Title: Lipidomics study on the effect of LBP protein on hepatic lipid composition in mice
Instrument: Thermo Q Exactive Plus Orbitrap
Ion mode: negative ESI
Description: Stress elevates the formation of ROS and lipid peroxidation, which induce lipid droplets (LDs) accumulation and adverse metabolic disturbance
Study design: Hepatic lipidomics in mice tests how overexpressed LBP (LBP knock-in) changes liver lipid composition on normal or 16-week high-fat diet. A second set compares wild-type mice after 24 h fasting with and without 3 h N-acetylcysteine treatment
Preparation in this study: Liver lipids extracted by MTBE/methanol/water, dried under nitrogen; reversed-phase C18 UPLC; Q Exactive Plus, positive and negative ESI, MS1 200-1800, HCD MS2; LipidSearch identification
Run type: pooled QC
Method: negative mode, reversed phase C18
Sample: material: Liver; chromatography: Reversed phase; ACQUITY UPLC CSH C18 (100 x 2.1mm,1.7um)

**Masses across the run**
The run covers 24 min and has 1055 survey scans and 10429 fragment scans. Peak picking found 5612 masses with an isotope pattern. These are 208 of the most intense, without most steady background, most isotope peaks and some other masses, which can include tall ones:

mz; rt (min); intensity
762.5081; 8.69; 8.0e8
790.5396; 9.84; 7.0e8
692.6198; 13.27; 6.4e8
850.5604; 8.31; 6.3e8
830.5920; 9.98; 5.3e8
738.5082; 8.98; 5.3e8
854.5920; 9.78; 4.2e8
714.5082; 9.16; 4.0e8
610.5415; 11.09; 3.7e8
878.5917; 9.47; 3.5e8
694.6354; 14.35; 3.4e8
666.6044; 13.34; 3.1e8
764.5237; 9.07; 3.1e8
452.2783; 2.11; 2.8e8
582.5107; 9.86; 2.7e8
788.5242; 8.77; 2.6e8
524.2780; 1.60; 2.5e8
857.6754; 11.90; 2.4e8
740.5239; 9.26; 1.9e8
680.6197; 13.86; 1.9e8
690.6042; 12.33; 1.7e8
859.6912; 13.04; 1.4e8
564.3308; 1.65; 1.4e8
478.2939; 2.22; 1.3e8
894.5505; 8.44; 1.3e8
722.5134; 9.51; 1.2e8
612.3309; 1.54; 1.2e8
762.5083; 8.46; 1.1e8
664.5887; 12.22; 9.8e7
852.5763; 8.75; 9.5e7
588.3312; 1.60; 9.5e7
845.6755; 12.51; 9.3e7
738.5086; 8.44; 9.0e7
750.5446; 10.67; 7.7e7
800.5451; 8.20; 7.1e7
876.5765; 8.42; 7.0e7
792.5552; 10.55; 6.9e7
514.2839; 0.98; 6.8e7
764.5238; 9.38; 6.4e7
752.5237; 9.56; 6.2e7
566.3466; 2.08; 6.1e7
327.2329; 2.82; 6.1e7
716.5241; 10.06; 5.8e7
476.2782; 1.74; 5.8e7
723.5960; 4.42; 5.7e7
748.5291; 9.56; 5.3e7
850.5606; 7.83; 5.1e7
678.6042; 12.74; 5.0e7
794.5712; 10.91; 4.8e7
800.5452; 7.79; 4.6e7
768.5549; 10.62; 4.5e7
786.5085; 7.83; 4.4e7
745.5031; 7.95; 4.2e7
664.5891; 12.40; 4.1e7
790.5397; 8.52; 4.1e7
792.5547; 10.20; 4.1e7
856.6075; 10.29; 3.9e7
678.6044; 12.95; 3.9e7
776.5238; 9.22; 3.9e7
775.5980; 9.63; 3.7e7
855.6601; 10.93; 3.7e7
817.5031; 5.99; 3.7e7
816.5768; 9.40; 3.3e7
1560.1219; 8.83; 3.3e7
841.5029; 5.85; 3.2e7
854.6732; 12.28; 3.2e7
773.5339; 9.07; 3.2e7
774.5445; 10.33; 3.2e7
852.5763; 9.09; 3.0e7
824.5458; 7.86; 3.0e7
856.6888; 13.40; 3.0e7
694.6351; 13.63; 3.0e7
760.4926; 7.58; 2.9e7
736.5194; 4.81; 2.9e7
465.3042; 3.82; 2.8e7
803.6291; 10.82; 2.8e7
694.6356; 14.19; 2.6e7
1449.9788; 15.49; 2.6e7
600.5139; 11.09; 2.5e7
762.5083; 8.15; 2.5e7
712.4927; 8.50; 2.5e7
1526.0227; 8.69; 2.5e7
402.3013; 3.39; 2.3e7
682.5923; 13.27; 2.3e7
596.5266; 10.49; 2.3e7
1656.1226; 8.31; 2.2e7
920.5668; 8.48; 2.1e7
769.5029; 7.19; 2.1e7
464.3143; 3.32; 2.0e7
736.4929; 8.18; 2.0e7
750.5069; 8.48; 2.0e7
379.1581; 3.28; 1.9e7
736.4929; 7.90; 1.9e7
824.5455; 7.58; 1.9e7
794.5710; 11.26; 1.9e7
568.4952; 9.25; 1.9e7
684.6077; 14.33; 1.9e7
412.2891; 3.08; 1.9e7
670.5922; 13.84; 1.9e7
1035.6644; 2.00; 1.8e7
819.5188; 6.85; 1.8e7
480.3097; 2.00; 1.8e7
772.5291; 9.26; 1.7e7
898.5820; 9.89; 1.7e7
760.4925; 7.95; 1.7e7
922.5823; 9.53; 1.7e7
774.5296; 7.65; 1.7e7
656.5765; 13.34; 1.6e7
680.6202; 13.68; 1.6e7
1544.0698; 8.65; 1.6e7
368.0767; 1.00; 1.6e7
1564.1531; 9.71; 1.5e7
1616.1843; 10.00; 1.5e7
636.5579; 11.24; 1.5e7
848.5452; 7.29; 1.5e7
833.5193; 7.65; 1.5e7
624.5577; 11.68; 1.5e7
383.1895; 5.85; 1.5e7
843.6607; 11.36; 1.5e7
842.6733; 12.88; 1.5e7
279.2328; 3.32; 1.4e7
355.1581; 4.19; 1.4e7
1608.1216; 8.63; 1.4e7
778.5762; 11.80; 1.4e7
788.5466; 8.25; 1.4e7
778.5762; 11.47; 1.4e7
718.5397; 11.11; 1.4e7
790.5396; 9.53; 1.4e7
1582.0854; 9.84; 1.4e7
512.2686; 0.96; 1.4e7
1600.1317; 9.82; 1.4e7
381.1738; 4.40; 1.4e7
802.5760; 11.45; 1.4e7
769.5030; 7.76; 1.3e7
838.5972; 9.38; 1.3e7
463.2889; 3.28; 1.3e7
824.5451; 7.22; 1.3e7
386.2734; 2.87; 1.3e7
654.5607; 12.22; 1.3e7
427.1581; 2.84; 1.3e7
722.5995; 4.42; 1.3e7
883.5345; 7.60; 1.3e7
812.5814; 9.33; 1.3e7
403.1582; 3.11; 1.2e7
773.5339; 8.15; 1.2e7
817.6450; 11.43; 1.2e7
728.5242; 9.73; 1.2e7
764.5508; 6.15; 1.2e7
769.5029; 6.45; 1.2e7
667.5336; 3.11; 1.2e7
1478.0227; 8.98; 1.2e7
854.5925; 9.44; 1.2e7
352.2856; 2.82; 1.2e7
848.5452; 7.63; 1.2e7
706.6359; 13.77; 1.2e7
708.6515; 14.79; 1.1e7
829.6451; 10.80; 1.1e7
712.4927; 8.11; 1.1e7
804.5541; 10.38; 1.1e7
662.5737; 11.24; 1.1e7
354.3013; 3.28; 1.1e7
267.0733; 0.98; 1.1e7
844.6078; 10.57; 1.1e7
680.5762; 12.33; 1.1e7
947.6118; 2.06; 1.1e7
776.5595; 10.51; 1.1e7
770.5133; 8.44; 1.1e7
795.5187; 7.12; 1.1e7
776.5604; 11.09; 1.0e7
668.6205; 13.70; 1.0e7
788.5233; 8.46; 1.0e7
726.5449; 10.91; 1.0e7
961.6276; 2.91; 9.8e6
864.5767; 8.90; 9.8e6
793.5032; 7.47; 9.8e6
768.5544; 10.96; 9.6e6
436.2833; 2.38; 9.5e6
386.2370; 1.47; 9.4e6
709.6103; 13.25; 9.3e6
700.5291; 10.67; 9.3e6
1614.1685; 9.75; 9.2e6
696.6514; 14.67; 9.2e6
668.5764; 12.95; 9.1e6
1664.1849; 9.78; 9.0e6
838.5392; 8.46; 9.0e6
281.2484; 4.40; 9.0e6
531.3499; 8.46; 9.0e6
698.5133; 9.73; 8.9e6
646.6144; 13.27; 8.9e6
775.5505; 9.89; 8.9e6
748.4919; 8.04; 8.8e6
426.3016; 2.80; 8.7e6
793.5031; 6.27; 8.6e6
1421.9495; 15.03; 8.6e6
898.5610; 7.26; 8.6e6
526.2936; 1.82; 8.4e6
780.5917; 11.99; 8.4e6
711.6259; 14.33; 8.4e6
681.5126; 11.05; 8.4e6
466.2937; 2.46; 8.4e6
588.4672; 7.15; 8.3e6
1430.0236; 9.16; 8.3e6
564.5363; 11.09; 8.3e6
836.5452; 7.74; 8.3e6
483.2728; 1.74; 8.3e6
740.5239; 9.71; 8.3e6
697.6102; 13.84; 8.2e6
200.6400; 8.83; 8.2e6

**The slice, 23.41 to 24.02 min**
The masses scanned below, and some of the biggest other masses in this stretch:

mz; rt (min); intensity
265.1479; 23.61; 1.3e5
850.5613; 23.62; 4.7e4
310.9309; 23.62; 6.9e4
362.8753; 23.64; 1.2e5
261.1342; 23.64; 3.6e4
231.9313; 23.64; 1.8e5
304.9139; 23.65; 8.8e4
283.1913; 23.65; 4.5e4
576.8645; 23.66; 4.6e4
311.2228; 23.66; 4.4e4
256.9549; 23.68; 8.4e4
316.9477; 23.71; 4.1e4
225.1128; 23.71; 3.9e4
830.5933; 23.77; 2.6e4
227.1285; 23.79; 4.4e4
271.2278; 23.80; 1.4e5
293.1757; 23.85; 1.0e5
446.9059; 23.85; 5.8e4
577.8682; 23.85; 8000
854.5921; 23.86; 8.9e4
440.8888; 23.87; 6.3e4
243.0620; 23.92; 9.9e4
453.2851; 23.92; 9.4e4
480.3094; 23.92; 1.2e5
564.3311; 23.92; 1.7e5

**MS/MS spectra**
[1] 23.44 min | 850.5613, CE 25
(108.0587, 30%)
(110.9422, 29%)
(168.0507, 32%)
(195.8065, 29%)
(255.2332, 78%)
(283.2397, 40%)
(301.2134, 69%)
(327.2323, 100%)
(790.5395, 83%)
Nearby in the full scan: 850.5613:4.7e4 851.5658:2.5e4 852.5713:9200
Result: Fragments are those of a phosphatidylcholine. Mass fits PC 16:0_22:6, C46H80NO8P, as [M+HCOO]-.
Annotated peaks: 790.5395 C45H77NO8P-; 327.2323 C22H31O2-; 255.2332 C16H31O2-; 168.0507 C4H10NO6-

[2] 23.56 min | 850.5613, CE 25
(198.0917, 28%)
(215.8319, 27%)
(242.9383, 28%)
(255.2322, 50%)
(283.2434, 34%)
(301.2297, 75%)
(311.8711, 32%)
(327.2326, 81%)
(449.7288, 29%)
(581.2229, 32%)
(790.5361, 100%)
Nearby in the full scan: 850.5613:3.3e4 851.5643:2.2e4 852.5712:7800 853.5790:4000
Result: The fragments point to phosphatidylcholine: PC 16:0_22:6, C46H80NO8P, [M+HCOO]-.
Annotated peaks: 327.2326 C22H31O2-; 283.2434 C21H31-; 255.2322 C16H31O2-; 198.0917 C13H12NO-

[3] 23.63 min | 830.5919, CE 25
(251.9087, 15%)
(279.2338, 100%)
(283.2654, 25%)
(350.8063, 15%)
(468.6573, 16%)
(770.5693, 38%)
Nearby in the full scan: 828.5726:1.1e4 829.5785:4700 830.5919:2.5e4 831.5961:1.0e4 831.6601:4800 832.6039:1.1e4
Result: phosphatidylcholine; PC 18:0_18:2; C44H84NO8P; [M+HCOO]-.
Annotated peaks: 770.5693 C43H81NO8P-

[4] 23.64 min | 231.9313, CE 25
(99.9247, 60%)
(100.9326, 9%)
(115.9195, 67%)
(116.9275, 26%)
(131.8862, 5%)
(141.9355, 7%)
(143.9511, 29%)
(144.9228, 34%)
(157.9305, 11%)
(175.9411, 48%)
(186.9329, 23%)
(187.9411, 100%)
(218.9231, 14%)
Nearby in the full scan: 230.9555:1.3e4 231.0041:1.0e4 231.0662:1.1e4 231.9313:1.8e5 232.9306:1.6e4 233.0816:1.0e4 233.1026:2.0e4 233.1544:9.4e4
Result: Likely inorganic or metal-containing ion.

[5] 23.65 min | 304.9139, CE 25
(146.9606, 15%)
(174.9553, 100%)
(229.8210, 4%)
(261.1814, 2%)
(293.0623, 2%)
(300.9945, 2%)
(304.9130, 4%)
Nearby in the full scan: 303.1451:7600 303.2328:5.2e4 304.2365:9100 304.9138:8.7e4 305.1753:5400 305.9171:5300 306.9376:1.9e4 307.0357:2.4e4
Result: Likely inorganic or metal-containing ion.

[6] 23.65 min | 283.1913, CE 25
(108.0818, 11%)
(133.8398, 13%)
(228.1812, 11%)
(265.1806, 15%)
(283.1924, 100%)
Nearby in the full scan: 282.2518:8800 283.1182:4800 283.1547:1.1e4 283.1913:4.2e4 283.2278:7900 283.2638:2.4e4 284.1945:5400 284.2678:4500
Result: Composition C16H27O4-; not identified further. A better scan would help confirm this. The spectrum may be mixed.

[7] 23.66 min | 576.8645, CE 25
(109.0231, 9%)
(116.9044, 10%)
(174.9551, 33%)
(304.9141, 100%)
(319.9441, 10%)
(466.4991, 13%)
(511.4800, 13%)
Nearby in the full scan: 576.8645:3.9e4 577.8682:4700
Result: Likely inorganic or metal-containing ion.

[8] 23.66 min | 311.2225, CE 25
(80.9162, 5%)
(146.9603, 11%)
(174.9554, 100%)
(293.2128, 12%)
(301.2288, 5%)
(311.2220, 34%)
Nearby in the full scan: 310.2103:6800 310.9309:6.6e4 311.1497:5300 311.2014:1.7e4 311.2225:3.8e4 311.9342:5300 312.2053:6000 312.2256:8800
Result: Tentative composition C18H31O4-. Some main peaks are unassigned, so the spectrum may be mixed. The spectrum may be mixed.

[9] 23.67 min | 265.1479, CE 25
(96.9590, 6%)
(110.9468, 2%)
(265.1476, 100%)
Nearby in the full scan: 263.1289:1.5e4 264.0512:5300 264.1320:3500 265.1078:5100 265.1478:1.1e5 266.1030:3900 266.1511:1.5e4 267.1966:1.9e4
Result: Likely inorganic or metal-containing ion. A better scan would help confirm this.

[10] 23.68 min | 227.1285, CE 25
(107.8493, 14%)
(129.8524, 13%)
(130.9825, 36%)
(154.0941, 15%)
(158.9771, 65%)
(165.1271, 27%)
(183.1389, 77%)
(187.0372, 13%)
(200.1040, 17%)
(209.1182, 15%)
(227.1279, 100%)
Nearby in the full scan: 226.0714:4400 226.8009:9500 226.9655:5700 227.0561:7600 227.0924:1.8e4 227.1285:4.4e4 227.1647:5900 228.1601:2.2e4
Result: Composition C12H19O4-; not identified further. A better scan would help confirm this. The spectrum may be mixed.

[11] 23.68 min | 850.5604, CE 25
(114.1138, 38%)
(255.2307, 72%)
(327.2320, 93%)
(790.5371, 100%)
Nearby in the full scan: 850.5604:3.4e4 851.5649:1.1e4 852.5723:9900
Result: A weak lead: PE 40:6, C45H78NO8P, [M+CH3COO]-.
Annotated peaks: 790.5371 C45H77NO8P-; 327.2320 C22H31O2-

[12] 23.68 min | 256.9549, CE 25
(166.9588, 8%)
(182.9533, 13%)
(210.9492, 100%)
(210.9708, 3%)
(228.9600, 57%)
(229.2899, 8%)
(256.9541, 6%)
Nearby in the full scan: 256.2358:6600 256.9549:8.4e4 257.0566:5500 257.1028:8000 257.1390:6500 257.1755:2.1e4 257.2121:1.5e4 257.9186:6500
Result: Likely inorganic or metal-containing ion.

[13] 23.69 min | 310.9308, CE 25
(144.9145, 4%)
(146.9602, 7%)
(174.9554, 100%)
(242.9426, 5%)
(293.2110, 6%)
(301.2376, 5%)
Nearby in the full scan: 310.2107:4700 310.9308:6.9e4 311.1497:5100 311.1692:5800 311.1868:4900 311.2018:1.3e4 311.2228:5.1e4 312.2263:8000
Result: Likely inorganic or metal-containing ion. The spectrum may be mixed.

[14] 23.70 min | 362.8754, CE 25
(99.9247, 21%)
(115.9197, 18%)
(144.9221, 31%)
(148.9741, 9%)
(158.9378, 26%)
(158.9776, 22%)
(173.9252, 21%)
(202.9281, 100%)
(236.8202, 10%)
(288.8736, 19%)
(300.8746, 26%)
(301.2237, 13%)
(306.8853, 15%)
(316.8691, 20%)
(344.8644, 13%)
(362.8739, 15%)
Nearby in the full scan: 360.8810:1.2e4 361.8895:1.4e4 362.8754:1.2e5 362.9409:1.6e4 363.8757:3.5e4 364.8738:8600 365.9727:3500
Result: Likely inorganic or metal-containing ion.

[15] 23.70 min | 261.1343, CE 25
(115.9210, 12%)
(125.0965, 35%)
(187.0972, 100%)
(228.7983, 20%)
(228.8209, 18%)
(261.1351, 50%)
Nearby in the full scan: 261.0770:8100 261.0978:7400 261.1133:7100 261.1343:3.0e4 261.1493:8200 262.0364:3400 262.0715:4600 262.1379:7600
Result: Composition C12H21O6-; not identified further.
Annotated peaks: 261.1351 precursor; 187.0972 C9H15O4-; 125.0965 C8H13O-

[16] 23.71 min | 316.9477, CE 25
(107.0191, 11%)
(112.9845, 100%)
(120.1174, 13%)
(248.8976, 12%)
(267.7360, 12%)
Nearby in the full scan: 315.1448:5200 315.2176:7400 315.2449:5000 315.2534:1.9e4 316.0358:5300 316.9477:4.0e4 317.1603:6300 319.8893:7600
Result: Likely inorganic or metal-containing ion.

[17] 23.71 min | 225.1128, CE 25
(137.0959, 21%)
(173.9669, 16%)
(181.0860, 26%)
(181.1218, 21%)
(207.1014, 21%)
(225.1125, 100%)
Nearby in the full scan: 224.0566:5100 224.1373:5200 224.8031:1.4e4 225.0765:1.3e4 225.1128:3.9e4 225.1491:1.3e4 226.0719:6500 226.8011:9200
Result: Tentative composition C12H17O4-. A better scan would help confirm this. The spectrum may be mixed.

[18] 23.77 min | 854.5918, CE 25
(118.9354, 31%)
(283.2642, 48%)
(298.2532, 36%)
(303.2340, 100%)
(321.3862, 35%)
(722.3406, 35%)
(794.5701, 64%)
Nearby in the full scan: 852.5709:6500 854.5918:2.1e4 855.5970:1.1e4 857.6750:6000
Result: The fragments point to phosphatidylcholine: PC 18:0_20:4, C46H84NO8P, [M+HCOO]-.
Annotated peaks: 794.5701 C45H81NO8P-; 298.2532 C21H32N-; 283.2642 C18H35O2-

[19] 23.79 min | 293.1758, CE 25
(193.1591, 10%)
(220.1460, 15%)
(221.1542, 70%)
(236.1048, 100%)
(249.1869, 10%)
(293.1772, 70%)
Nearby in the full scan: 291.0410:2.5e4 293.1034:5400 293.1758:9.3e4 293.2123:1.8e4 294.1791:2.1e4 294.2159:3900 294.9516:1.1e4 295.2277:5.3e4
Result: Likely formula C17H26O4 ([M-H]-, ion C17H25O4-).
Annotated peaks: 293.1772 precursor; 236.1048 C13H16O4-•; 221.1542 C14H21O2-; 220.1460 C14H20O2-•; 193.1591 C13H21O-
Chance of each structure for C17H26O4 [M-H]-: CC(C)(C)C1=CC(O)(CCC(=O)O)C=C(C(C)(C)C)C1=O (37%); CCOC(=O)C1=CC(O)(C(C)(C)C)C(=O)C(C(C)(C)C)=C1 (4%); (3,5-ditert-butyl-4-hydroxyphenyl) 3-hydroxypropanoate, CC(C)(C)c1cc(OC(=O)CCO)cc(C(C)(C)C)c1O (4%); none of these (55%)

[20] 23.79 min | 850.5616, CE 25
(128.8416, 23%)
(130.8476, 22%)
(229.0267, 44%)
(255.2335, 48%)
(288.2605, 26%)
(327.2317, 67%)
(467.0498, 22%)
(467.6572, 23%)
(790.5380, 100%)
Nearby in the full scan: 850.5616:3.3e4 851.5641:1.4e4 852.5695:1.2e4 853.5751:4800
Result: phosphatidylcholine; PC 16:0_22:6; C46H80NO8P; [M+HCOO]-.
Annotated peaks: 790.5380 C45H77NO8P-; 327.2317 C22H31O2-; 255.2335 C16H31O2-; 229.0267 C9H10O5P-

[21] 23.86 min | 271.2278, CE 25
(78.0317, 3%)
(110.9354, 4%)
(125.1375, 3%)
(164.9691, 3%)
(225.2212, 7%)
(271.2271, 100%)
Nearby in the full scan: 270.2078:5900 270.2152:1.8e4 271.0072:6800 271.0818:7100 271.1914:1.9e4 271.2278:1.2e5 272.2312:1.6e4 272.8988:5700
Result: Composition C16H31O3-; not identified further. Class: Fatty Acyls.
Annotated peaks: 271.2271 precursor; 225.2212 C15H29O-

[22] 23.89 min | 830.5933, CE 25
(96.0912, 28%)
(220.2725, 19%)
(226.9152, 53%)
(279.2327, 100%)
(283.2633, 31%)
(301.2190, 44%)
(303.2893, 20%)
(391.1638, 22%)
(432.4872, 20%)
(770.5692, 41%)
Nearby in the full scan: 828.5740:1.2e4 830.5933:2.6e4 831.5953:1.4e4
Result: Fragments are those of a phosphatidylcholine. Mass fits PC 18:0_18:2, C44H84NO8P, as [M+HCOO]-.
Annotated peaks: 770.5692 C43H81NO8P-; 391.1638 C20H25NO7-•; 303.2893 C18H39O3-; 283.2633 C18H35O2-; 279.2327 C18H31O2-

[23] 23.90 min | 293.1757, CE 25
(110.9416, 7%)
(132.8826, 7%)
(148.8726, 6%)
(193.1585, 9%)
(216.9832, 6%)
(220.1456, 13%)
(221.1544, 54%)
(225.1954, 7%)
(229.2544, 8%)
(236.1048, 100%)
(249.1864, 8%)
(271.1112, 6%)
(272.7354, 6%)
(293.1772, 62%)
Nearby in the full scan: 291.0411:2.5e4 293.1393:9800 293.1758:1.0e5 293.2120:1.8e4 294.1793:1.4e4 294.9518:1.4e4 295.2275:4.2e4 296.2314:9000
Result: Likely formula C17H26O4 ([M-H]-, ion C17H25O4-).
Annotated peaks: 293.1772 precursor; 249.1864 C16H25O2-; 236.1048 C13H16O4-•; 221.1544 C14H21O2-
Chance of each structure for C17H26O4 [M-H]-: CC(C)(C)C1=CC(O)(CCC(=O)O)C=C(C(C)(C)C)C1=O (35%); CCOC(=O)C1=CC(O)(C(C)(C)C)C(=O)C(C(C)(C)C)=C1 (4%); (3,5-ditert-butyl-4-hydroxyphenyl) 3-hydroxypropanoate, CC(C)(C)c1cc(OC(=O)CCO)cc(C(C)(C)C)c1O (4%); none of these (57%)

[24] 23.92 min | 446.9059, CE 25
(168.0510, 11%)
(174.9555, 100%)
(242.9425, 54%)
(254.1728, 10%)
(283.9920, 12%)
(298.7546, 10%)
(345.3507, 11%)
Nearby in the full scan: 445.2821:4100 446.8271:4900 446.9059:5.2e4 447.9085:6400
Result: Likely inorganic or metal-containing ion.

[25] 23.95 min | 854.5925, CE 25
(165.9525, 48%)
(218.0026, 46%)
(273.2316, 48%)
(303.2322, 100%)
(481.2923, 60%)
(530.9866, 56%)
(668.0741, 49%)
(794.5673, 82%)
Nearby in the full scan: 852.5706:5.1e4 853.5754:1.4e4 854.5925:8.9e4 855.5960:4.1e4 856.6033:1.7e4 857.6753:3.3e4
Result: Likely the lipid PE 40:4 (C45H82NO8P, [M+CH3COO]-).

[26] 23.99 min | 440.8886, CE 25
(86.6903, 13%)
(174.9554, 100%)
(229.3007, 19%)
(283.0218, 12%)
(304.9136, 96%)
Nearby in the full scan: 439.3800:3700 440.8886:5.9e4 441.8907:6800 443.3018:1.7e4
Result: Likely inorganic or metal-containing ion. A better scan would help confirm this.

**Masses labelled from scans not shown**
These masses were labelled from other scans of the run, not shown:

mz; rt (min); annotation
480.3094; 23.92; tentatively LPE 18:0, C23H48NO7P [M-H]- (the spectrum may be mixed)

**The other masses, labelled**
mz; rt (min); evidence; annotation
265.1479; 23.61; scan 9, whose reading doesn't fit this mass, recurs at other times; unlabelled (perhaps background, or a peak's tail)
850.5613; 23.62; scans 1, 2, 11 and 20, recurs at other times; PC 16:0_22:6, C46H80NO8P [M+HCOO]- (perhaps background, or a peak's tail)
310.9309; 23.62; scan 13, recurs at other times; probably an inorganic or metal-containing ion (perhaps background, or a peak's tail)
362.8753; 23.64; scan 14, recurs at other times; probably an inorganic or metal-containing ion (perhaps background, or a peak's tail)
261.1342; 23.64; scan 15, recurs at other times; C12H21O6- (perhaps background, or a peak's tail)
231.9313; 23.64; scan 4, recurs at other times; probably an inorganic or metal-containing ion (perhaps background, or a peak's tail)
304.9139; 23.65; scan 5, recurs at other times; probably an inorganic or metal-containing ion (perhaps background, or a peak's tail)
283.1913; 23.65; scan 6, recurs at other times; probably C16H27O4- (the spectrum may be mixed) (perhaps background, or a peak's tail)
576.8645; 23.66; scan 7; probably an inorganic or metal-containing ion
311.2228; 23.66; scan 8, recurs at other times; tentatively C18H31O4- (the spectrum may be mixed) (perhaps background, or a peak's tail)
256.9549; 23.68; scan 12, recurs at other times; probably an inorganic or metal-containing ion (perhaps background, or a peak's tail)
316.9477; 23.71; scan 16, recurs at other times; probably an inorganic or metal-containing ion (perhaps background, or a peak's tail)
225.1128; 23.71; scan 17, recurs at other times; tentatively C12H17O4- (the spectrum may be mixed) (perhaps background, or a peak's tail)
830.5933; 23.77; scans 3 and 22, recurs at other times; PC 18:0_18:2, C44H84NO8P [M+HCOO]- (perhaps background, or a peak's tail)
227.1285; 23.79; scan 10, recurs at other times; probably C12H19O4- (the spectrum may be mixed) (perhaps background, or a peak's tail)
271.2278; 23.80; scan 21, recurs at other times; C16H31O3- (perhaps background, or a peak's tail)
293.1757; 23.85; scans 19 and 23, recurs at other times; probably C17H26O4 [M-H]- (perhaps background, or a peak's tail)
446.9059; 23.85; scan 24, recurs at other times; probably an inorganic or metal-containing ion (perhaps background, or a peak's tail)
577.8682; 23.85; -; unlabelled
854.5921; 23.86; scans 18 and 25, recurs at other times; PC 18:0_20:4, C46H84NO8P [M+HCOO]- (perhaps background, or a peak's tail)
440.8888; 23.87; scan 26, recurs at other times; probably an inorganic or metal-containing ion (perhaps background, or a peak's tail)
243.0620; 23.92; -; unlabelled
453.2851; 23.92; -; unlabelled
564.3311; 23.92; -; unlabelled